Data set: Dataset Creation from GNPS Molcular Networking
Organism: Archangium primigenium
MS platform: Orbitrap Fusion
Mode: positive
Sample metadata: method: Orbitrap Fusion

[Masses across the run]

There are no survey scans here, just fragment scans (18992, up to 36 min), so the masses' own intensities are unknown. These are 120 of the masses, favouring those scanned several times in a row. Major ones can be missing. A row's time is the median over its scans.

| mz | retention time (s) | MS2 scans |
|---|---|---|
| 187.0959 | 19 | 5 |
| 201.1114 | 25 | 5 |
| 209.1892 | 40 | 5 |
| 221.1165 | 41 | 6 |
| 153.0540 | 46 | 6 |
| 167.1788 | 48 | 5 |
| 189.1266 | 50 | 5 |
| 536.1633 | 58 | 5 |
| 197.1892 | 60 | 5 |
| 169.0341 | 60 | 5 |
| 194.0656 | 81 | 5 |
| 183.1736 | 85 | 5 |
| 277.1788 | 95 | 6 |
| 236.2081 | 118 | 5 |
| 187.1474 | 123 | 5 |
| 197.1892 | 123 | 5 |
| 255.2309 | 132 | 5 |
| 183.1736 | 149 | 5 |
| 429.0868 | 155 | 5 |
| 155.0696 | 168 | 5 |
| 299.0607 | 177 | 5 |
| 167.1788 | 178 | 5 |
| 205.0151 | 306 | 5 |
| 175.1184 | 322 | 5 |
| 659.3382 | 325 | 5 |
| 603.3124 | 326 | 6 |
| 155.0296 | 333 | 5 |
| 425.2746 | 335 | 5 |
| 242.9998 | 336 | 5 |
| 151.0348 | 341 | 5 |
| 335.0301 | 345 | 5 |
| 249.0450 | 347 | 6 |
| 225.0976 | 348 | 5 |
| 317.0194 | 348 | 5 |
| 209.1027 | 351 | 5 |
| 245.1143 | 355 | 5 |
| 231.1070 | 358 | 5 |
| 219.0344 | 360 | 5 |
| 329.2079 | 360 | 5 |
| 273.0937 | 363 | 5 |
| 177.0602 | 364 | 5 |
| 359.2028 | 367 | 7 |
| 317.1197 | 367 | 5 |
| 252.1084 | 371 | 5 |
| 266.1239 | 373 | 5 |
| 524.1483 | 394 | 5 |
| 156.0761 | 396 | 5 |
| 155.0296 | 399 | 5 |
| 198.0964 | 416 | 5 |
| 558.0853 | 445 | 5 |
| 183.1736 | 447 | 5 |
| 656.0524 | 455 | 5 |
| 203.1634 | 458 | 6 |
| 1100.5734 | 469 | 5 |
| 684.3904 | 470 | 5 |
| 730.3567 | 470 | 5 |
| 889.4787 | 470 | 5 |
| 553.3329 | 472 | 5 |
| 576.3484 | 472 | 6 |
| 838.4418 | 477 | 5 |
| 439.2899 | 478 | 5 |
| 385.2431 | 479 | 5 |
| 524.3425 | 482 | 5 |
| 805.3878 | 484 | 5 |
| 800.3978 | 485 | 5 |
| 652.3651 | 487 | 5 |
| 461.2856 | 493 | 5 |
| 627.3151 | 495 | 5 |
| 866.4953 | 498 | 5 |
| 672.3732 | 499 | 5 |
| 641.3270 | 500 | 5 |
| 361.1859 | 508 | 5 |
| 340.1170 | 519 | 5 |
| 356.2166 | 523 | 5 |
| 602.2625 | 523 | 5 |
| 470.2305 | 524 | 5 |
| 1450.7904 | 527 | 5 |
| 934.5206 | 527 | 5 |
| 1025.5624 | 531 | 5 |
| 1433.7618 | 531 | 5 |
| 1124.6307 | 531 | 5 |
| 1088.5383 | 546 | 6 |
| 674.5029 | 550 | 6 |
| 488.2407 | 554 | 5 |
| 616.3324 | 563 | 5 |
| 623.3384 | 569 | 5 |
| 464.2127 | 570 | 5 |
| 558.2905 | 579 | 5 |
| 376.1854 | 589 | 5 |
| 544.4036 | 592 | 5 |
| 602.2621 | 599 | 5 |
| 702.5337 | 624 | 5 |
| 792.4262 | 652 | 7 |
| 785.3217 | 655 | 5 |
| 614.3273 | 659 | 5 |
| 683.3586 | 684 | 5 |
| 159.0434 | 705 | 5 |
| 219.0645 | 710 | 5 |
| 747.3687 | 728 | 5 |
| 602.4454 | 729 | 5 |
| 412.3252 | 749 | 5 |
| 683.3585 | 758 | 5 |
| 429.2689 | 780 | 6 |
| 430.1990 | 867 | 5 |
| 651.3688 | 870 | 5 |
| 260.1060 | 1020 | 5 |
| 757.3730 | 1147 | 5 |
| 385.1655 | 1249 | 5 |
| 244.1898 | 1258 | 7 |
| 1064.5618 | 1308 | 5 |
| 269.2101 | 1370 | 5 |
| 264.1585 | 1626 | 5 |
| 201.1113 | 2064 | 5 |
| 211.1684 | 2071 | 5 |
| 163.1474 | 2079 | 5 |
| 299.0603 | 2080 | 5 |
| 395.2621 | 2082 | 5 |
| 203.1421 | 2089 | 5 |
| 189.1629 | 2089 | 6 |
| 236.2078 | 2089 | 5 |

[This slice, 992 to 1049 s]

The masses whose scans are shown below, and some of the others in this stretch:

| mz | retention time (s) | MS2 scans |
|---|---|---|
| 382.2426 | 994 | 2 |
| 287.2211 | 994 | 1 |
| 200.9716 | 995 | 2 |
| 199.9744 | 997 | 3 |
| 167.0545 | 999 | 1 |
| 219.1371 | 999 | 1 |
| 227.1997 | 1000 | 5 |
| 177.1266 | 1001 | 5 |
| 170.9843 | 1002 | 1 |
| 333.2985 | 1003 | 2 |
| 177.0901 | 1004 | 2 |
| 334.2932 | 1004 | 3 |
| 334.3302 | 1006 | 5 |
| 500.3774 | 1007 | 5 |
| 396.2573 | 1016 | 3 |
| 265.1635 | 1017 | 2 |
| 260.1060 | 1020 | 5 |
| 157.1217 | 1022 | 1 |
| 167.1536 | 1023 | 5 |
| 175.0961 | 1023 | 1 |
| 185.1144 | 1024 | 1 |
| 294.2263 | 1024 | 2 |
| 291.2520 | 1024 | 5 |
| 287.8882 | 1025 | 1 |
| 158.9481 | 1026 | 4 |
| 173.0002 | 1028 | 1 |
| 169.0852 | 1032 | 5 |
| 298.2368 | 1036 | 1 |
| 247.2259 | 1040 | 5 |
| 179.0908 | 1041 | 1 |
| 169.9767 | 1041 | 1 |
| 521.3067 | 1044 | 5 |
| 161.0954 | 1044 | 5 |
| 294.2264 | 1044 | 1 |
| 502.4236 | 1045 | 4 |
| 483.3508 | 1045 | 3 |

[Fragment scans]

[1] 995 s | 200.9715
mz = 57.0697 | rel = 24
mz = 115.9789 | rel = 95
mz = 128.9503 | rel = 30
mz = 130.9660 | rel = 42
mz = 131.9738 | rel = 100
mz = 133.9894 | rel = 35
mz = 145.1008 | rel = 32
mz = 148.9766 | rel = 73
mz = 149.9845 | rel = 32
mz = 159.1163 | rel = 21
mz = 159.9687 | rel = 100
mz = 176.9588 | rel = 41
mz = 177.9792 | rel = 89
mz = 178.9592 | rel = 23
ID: Reads as inorganic or metal-containing ion. (p = 0.80)

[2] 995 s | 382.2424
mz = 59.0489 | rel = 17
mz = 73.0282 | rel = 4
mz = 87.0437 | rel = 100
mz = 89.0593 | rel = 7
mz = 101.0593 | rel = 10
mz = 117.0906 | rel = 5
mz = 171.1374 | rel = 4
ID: Formula candidates: C17H36NO8+ 0.51. The first would be C17H32O8 as [M+NH4]+. If C17H36NO8+: fragments: 171.1374 C10H19O2+, 117.0906 C6H13O2+, 101.0593 C5H9O2+, 89.0593 C4H9O2+, 87.0437 C4H7O2+, 73.0282 C3H5O2+, 59.0489 C3H7O+.

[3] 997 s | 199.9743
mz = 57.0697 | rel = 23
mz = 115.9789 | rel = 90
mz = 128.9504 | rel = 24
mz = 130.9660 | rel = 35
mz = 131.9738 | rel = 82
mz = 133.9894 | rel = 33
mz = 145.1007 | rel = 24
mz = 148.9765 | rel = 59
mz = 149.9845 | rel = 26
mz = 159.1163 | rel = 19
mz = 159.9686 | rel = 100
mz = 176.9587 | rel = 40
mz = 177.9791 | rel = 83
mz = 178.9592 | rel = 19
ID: Reads as inorganic or metal-containing ion. (p = 0.80)

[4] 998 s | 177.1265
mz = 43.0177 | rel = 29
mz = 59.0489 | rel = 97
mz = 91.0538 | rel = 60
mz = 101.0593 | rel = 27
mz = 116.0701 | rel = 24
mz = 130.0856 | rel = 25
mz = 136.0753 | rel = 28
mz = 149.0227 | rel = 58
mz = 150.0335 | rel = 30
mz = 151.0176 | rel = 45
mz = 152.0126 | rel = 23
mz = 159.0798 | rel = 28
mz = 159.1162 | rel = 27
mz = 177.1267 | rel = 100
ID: Ion C12H17O+, likely [M+H]+ of C12H16O; structure open.

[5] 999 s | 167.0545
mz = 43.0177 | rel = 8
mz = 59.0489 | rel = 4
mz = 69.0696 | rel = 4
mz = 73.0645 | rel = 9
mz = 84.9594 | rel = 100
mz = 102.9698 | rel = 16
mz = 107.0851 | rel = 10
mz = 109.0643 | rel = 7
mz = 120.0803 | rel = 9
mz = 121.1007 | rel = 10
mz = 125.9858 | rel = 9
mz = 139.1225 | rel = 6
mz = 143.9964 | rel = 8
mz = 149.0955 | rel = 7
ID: By mass alone: 43.0177 C2H3O+.

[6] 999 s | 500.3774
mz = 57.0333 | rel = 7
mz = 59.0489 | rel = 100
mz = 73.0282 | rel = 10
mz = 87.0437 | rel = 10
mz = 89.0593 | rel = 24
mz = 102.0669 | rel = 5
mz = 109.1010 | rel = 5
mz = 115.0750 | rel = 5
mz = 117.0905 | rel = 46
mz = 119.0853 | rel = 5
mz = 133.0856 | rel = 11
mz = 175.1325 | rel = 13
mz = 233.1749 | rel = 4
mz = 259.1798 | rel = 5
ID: Likely PPG (8), CC(O)COC(C)COC(C)COC(C)COC(C)COC(C)COC(C)COC(C)CO (C24H50O9, [M+NH4]+). (p = 0.76). Class: Organooxygen compounds.
Candidates for C24H50O9 [M+NH4]+, with the chance of each: PPG (8), CC(O)COC(C)COC(C)COC(C)COC(C)COC(C)COC(C)COC(C)CO, p=76% | not listed, p=24%
Peak assignments: 57.0333 C3H5O+ | 59.0489 C3H7O+ | 73.0282 C3H5O2+ | 87.0437 C4H7O2+ | 89.0593 C4H9O2+ | 109.1010 C8H13+ | 115.0750 C6H11O2+ | 117.0905 C6H13O2+ | 119.0853 C9H11+ | 133.0856 C6H13O3+ | 175.1325 C9H19O3+ | 233.1749 C12H25O4+

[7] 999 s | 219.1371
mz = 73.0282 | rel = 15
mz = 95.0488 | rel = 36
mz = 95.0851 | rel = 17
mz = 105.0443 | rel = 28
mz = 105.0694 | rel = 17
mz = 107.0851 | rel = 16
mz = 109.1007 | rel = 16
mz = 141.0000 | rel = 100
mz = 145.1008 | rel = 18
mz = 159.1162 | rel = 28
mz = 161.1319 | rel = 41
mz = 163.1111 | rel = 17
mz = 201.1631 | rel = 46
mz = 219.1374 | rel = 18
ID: Ion C14H19O2+, likely [M+H]+ of C14H18O2; structure open. (p = 0.77).
Peak assignments: 73.0282 C3H5O2+ | 95.0488 C6H7O+ | 95.0851 C7H11+ | 105.0694 C8H9+ | 107.0851 C8H11+ | 109.1007 C8H13+ | 145.1008 C11H13+ | 159.1162 C12H15+ | 161.1319 C12H17+ | 163.1111 C11H15O+ | 219.1374 C14H19O2+ precursor

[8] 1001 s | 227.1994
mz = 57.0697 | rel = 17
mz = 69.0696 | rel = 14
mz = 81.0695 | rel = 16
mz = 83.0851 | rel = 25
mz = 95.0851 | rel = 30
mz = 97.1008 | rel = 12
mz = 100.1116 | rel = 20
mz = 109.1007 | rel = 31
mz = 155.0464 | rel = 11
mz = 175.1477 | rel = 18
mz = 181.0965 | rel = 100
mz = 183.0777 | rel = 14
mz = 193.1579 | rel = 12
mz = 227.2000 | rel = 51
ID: Ion C14H27O2+, likely [M+H]+ of C14H26O2; structure open. (p = 0.94).
Peak assignments: 57.0697 C4H9+ | 69.0696 C5H9+ | 81.0695 C6H9+ | 83.0851 C6H11+ | 95.0851 C7H11+ | 97.1008 C7H13+ | 109.1007 C8H13+ | 175.1477 C13H19+ | 193.1579 C13H21O+ | 227.2000 C14H27O2+ precursor

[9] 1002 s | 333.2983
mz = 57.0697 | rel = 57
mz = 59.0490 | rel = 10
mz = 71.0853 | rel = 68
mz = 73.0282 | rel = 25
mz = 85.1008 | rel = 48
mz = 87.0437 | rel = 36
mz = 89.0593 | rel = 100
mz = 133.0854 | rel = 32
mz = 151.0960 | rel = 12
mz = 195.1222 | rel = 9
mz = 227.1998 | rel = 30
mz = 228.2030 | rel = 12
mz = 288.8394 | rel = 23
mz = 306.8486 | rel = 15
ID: Tentatively 2-[2-(2-tridecoxyethoxy)ethoxy]ethanol, CCCCCCCCCCCCCOCCOCCOCCO or a related isomer (C19H40O4, [M+H]+). (p = 0.52).
Candidates for C19H40O4 [M+H]+, with the chance of each: 2-[2-(2-tridecoxyethoxy)ethoxy]ethanol, CCCCCCCCCCCCCOCCOCCOCCO, p=37% | not listed, p=63%
Peak assignments: 57.0697 C4H9+ | 59.0490 C3H7O+ | 71.0853 C5H11+ | 73.0282 C3H5O2+ | 85.1008 C6H13+ | 87.0437 C4H7O2+ | 151.0960 C6H15O4+

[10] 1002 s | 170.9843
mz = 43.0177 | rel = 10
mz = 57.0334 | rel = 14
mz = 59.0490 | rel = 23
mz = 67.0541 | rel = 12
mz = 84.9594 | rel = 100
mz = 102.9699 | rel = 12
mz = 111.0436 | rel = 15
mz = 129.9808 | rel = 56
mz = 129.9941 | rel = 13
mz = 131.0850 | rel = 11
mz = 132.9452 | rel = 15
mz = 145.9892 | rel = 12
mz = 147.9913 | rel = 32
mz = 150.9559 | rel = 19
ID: By mass alone: 43.0177 C2H3O+.

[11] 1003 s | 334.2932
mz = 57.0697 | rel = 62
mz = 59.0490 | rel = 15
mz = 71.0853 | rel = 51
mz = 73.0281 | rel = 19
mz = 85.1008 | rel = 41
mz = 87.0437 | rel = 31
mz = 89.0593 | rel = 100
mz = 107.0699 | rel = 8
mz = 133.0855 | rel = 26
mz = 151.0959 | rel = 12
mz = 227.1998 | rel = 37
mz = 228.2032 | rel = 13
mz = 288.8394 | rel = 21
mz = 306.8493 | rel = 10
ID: Tentative composition C18H40NO4+. (p = 0.59).
Candidates for C18H36O4 [M+NH4]+, with the chance of each: 2-[2-(2-dodec-1-enoxyethoxy)ethoxy]ethanol, CCCCCCCCCCC=COCCOCCOCCO, p=25% | not listed, p=75%
Peak assignments: 57.0697 C4H9+ | 59.0490 C3H7O+ | 71.0853 C5H11+ | 73.0281 C3H5O2+ | 85.1008 C6H13+ | 87.0437 C4H7O2+ | 107.0699 C4H11O3+ | 151.0959 C6H15O4+

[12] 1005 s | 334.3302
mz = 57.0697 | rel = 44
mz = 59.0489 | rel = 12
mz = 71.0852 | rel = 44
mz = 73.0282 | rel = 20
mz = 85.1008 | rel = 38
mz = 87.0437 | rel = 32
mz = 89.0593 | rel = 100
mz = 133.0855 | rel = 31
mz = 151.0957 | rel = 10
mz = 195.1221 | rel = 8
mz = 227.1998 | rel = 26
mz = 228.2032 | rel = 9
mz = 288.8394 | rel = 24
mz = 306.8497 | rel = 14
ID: Ion C19H44NO3+, likely [M+NH4]+ of C19H40O3; structure open. (p = 0.79).
Candidates for C19H40O3 [M+NH4]+, with the chance of each: 2-(2-pentadecoxyethoxy)ethanol, CCCCCCCCCCCCCCCOCCOCCO, p=46% | not listed, p=54%
Peak assignments: 57.0697 C4H9+ | 59.0489 C3H7O+ | 71.0852 C5H11+ | 73.0282 C3H5O2+ | 85.1008 C6H13+ | 87.0437 C4H7O2+

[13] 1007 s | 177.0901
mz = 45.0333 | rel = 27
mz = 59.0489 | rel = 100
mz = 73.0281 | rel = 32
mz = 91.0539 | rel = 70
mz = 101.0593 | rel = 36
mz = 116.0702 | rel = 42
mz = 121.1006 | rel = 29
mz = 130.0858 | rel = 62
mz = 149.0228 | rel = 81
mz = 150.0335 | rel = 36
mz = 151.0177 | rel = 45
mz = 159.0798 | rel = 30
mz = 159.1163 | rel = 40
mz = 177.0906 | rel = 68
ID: Ion C11H13O2+, likely [M+H]+ of C11H12O2; structure open.

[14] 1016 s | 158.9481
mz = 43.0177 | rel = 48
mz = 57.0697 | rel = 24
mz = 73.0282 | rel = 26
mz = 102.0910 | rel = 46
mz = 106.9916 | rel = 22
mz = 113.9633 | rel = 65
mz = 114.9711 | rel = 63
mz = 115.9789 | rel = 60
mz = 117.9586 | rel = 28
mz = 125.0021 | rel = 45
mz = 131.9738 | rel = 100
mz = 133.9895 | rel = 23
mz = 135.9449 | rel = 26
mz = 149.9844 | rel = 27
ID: Probably not a sample metabolite as such: iron adduct ion, FeC2H3N2O3+. (p = 0.97)

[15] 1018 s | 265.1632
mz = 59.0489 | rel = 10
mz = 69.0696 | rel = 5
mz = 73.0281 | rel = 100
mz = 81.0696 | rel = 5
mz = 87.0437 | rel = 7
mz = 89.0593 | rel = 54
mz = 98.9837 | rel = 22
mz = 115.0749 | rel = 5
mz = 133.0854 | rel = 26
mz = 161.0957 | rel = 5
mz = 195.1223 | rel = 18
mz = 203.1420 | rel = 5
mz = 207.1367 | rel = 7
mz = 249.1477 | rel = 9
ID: Ion C12H25O6+, likely [M+H]+ of C12H24O6; structure open. (p = 0.78).
Peak assignments: 59.0489 C3H7O+ | 69.0696 C5H9+ | 73.0281 C3H5O2+ | 81.0696 C6H9+ | 87.0437 C4H7O2+ | 89.0593 C4H9O2+ | 115.0749 C6H11O2+ | 133.0854 C6H13O3+ | 161.0957 C11H13O+ | 195.1223 C8H19O5+

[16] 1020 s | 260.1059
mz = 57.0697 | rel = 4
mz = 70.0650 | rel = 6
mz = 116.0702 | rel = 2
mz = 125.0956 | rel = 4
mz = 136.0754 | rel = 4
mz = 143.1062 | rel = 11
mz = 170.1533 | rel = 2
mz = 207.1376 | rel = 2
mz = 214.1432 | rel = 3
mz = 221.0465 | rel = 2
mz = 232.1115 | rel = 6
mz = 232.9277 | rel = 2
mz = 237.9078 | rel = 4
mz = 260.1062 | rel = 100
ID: Neutral losses: CO to 232.1115. By mass alone: 143.1062 C8H15O2+, 136.0754 C8H10NO+, 125.0956 C8H13O+, 116.0702 C5H10NO2+, 70.0650 C4H8N+, 57.0697 C4H9+. Possible markers: 136.0754 (tyrosine immonium), 70.0650 (proline immonium).

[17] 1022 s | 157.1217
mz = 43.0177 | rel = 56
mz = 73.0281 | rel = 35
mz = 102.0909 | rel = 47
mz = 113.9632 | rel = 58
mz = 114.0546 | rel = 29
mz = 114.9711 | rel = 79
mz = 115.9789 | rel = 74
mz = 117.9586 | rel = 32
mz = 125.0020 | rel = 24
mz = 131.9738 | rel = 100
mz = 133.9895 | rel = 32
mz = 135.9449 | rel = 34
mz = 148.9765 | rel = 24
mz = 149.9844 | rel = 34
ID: Ion C9H17O2+, likely [M+H]+ of C9H16O2; structure open. Some main peaks are unassigned, so the spectrum may be mixed.

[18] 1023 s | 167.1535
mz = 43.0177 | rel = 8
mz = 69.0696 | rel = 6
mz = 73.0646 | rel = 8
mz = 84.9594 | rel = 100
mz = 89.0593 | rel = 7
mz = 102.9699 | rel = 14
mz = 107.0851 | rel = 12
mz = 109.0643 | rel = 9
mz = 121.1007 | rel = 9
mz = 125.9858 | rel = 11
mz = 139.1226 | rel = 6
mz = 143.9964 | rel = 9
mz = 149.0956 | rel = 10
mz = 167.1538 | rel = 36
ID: Tentative composition C10H19N2+. The call may need more than this one scan. Some main peaks are unassigned, so the spectrum may be mixed.

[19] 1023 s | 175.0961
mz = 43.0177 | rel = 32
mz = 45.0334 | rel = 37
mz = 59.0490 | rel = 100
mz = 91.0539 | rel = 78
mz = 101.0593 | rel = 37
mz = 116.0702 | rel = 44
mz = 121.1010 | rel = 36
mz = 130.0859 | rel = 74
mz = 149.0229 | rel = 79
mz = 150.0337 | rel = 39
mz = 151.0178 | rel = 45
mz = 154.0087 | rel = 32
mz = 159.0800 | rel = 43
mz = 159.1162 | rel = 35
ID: Ion C8H15O4+, likely [M+H]+ of C8H14O4; structure open. Some main peaks are unassigned, so the spectrum may be mixed.

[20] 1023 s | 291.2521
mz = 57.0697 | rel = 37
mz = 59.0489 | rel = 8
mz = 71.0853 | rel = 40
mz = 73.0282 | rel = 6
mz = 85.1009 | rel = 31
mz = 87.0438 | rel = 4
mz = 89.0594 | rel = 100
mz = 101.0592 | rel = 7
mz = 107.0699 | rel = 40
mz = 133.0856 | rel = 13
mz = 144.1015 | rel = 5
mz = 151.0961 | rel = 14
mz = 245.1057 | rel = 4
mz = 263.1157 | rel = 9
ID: Tentatively 2-[2-(2-decoxyethoxy)ethoxy]ethanol, CCCCCCCCCCOCCOCCOCCO or a related isomer (C16H34O4, [M+H]+). (p = 0.55). Class: Organooxygen compounds.
Peak assignments: 57.0697 C4H9+ | 59.0489 C3H7O+ | 71.0853 C5H11+ | 73.0282 C3H5O2+ | 85.1009 C6H13+ | 87.0438 C4H7O2+ | 101.0592 C5H9O2+ | 107.0699 C4H11O3+ | 151.0961 C6H15O4+

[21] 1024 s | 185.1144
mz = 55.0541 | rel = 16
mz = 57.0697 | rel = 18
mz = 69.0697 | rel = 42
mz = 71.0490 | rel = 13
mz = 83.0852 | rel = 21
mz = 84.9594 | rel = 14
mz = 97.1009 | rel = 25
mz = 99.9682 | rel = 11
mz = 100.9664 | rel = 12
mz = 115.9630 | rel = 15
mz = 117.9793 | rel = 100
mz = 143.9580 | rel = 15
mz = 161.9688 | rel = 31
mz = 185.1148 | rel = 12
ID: By mass alone: 57.0697 C4H9+.

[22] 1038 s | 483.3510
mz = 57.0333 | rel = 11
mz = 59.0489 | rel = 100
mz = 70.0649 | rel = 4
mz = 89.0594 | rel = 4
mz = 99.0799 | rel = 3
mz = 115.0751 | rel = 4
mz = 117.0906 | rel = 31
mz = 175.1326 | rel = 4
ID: Neutral formula C24H50O9 ([M+H]+); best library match PPG (8), SMILES CC(O)COC(C)COC(C)COC(C)COC(C)COC(C)COC(C)COC(C)CO.
Peak assignments: 57.0333 C3H5O+ | 59.0489 C3H7O+ | 99.0799 C6H11O+ | 115.0751 C6H11O2+ | 117.0906 C6H13O2+ | 175.1326 C9H19O3+

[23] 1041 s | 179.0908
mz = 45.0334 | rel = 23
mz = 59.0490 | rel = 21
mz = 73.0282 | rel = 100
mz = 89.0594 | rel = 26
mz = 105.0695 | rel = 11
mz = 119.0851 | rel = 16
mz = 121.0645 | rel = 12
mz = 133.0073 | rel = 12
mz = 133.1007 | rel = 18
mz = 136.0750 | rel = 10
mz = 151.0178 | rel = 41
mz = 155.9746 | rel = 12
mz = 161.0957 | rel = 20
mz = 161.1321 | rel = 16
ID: Ion C7H15O5+, likely [M+H]+ of C7H14O5; structure open.

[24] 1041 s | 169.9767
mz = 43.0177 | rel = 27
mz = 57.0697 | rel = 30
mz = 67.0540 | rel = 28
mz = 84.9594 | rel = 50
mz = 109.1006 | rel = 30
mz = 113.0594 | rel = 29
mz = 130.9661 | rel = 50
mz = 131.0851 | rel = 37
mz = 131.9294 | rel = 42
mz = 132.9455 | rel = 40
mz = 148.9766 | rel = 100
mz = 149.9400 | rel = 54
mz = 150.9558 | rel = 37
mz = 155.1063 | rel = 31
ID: Unknown.

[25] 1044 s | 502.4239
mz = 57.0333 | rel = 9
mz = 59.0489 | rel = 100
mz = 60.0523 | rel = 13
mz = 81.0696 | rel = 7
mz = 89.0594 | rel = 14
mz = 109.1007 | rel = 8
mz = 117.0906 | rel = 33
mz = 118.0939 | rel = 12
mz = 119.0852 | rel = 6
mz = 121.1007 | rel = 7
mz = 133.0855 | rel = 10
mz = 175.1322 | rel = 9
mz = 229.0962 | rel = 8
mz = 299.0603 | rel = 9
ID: Ion C32H56NO3+, likely [M+NH4]+ of C32H52O3; structure open. (p = 0.91).
Peak assignments: 57.0333 C3H5O+ | 59.0489 C3H7O+ | 81.0696 C6H9+ | 109.1007 C8H13+ | 117.0906 C6H13O2+ | 119.0852 C9H11+ | 121.1007 C9H13+ | 175.1322 C9H19O3+

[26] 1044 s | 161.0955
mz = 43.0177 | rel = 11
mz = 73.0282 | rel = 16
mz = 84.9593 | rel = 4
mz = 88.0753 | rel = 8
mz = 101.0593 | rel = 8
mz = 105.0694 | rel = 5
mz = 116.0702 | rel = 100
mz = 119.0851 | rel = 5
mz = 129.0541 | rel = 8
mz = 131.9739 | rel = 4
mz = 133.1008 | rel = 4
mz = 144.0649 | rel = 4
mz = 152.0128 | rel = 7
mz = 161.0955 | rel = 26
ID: Tentative composition C11H13O+. May be an in-source fragment. Some main peaks are unassigned, so the spectrum may be mixed.

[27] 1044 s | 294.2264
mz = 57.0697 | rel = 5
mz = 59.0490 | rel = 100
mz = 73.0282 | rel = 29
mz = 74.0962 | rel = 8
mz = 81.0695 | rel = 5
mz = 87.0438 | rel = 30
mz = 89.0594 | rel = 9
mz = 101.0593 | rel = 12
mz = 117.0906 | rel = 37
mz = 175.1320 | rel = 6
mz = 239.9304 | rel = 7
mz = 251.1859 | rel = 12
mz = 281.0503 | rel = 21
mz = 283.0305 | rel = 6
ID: Ion C14H32NO5+, likely [M+NH4]+ of C14H28O5; structure open. (p = 0.86).
Peak assignments: 57.0697 C4H9+ | 59.0490 C3H7O+ | 73.0282 C3H5O2+ | 81.0695 C6H9+ | 87.0438 C4H7O2+ | 89.0594 C4H9O2+ | 101.0593 C5H9O2+ | 117.0906 C6H13O2+ | 175.1320 C9H19O3+

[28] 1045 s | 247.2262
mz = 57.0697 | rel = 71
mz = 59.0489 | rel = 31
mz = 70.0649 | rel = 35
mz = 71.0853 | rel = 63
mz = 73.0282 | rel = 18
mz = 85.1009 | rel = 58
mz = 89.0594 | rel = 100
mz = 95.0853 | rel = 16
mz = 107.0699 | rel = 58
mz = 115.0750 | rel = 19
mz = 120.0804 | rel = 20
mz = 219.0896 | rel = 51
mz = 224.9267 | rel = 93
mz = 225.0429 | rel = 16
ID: By mass alone: 107.0699 C4H11O3+, 89.0594 C4H9O2+, 85.1009 C6H13+, 71.0853 C5H11+, 59.0489 C3H7O+, 57.0697 C4H9+. Possible markers: 89.0594 (polyethylene glycol unit).

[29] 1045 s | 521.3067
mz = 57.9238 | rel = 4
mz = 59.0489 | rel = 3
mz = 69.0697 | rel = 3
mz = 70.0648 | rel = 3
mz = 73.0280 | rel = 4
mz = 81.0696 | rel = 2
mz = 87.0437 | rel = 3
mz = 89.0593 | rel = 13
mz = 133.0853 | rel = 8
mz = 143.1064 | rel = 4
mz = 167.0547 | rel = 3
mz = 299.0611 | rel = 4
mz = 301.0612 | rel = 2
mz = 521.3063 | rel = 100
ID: By mass alone: 143.1064 C8H15O2+, 133.0853 C6H13O3+, 89.0593 C4H9O2+, 87.0437 C4H7O2+, 81.0696 C6H9+, 73.0280 C3H5O2+, 70.0648 C4H8N+, 69.0697 C5H9+, 59.0489 C3H7O+. Possible markers: 133.0853 (polyethylene glycol unit), 89.0593 (polyethylene glycol unit), 70.0648 (proline immonium).

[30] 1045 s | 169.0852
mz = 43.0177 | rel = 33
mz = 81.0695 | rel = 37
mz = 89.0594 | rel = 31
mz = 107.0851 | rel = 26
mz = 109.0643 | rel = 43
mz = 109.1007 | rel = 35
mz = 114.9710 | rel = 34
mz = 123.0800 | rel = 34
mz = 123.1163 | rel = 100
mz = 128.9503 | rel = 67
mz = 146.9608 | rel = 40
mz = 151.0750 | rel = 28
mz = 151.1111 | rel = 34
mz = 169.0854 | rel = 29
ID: Ion C9H13O3+, likely [M+H]+ of C9H12O3; structure open. (p = 0.96).
Peak assignments: 43.0177 C2H3O+ | 81.0695 C6H9+ | 89.0594 C4H9O2+ | 107.0851 C8H11+ | 109.0643 C7H9O+ | 123.0800 C8H11O+ | 151.0750 C9H11O2+ | 169.0854 C9H13O3+ precursor

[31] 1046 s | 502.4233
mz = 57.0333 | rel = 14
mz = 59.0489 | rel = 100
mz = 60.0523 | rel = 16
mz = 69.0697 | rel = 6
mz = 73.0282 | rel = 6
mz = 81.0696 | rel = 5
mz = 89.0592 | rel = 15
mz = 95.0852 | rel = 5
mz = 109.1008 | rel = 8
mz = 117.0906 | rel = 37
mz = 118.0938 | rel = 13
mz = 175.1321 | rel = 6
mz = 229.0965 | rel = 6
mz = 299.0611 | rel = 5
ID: Ion C32H56NO3+, likely [M+NH4]+ of C32H52O3; structure open. (p = 0.90).
Peak assignments: 57.0333 C3H5O+ | 59.0489 C3H7O+ | 69.0697 C5H9+ | 73.0282 C3H5O2+ | 81.0696 C6H9+ | 95.0852 C7H11+ | 109.1008 C8H13+ | 117.0906 C6H13O2+ | 175.1321 C9H19O3+

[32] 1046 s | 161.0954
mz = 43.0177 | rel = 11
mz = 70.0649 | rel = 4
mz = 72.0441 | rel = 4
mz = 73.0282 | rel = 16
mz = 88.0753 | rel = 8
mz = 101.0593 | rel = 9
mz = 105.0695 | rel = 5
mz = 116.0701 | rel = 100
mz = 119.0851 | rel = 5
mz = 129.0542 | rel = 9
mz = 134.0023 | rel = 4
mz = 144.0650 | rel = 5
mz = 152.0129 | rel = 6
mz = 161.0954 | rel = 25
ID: The ion is C11H13O+. May be an in-source fragment. Some main peaks are unassigned, so the spectrum may be mixed.

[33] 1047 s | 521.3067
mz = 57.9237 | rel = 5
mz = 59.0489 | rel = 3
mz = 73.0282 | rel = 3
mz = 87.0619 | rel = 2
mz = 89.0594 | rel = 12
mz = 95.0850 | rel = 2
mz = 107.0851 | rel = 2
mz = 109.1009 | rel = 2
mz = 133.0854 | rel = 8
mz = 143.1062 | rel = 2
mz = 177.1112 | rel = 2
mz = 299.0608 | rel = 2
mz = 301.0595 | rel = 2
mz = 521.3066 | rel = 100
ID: Likely PPG (8), CC(O)COC(C)COC(C)COC(C)COC(C)COC(C)COC(C)COC(C)CO (C24H50O9, [M+K]+). Another ion of the same compound would help confirm this. (p = 0.81).
Peak assignments: 59.0489 C3H7O+ | 73.0282 C3H5O2+ | 89.0594 C4H9O2+ | 95.0850 C7H11+ | 107.0851 C8H11+ | 109.1009 C8H13+ | 133.0854 C6H13O3+ | 143.1062 C8H15O2+ | 177.1112 C8H17O4+ | 521.3066 C24H50KO9+ precursor

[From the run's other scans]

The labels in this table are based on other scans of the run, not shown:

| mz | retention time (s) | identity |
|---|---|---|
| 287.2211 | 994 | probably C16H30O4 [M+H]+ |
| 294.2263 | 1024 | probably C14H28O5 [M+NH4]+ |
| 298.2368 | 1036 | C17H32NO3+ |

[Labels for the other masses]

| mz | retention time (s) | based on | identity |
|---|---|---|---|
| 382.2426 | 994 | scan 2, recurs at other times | unassigned (perhaps background, or a peak's tail) |
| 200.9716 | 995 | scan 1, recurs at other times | probably an inorganic or metal-containing ion (perhaps background, or a peak's tail) |
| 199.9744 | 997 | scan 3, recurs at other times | probably an inorganic or metal-containing ion (perhaps background, or a peak's tail) |
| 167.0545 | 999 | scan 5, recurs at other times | unassigned (perhaps background, or a peak's tail) |
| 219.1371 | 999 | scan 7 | probably C14H18O2 [M+H]+ |
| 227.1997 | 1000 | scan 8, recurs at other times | probably C14H26O2 [M+H]+ (perhaps background, or a peak's tail) |
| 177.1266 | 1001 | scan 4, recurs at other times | probably C12H16O [M+H]+ (perhaps background, or a peak's tail) |
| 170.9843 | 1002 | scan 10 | unassigned |
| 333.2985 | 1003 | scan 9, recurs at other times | tentatively 2-[2-(2-tridecoxyethoxy)ethoxy]ethanol or an isomer, C19H40O4 [M+H]+, usually a lab contaminant (perhaps background, or a peak's tail) |
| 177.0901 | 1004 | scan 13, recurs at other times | probably C11H12O2 [M+H]+ (perhaps background, or a peak's tail) |
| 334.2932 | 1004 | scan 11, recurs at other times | tentatively C18H40NO4+ (perhaps background, or a peak's tail) |
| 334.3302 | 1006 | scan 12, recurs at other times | probably C19H40O3 [M+NH4]+ (perhaps background, or a peak's tail) |
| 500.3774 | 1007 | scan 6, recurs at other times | likely PPG (8), C24H50O9 [M+NH4]+, usually a lab contaminant (perhaps background, or a peak's tail) |
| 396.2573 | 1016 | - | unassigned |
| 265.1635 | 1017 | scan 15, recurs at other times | probably C12H24O6 [M+H]+ (perhaps background, or a peak's tail) |
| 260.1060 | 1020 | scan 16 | unassigned |
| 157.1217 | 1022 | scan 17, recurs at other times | probably C9H16O2 [M+H]+ (the spectrum may be mixed) (perhaps background, or a peak's tail) |
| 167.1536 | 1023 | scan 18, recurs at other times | tentatively C10H19N2+ (the spectrum may be mixed) (perhaps background, or a peak's tail) |
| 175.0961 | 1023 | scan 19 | probably C8H14O4 [M+H]+ (the spectrum may be mixed) |
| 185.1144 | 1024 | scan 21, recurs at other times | unassigned (perhaps background, or a peak's tail) |
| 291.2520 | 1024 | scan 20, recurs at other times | tentatively 2-[2-(2-decoxyethoxy)ethoxy]ethanol or an isomer, C16H34O4 [M+H]+, usually a lab contaminant (perhaps background, or a peak's tail) |
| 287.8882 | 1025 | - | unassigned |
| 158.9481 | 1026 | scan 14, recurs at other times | probably an iron adduct ion (perhaps background, or a peak's tail) |
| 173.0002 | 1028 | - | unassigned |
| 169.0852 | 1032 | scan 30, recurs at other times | probably C9H12O3 [M+H]+ (perhaps background, or a peak's tail) |
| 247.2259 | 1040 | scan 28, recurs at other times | unassigned (perhaps background, or a peak's tail) |
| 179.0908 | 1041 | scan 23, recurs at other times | probably C7H14O5 [M+H]+ (perhaps background, or a peak's tail) |
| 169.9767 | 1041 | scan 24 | unassigned |
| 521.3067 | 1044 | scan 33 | likely PPG (8), C24H50O9 [M+K]+, usually a lab contaminant |
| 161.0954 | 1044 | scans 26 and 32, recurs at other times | tentatively C11H13O+ (the spectrum may be mixed) (perhaps background, or a peak's tail) |
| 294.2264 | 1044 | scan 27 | probably C14H28O5 [M+NH4]+ |
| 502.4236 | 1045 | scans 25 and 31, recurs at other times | probably C32H52O3 [M+NH4]+ (perhaps background, or a peak's tail) |
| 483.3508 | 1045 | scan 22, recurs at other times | putatively PPG (8), C24H50O9 [M+H]+, usually a lab contaminant (perhaps background, or a peak's tail) |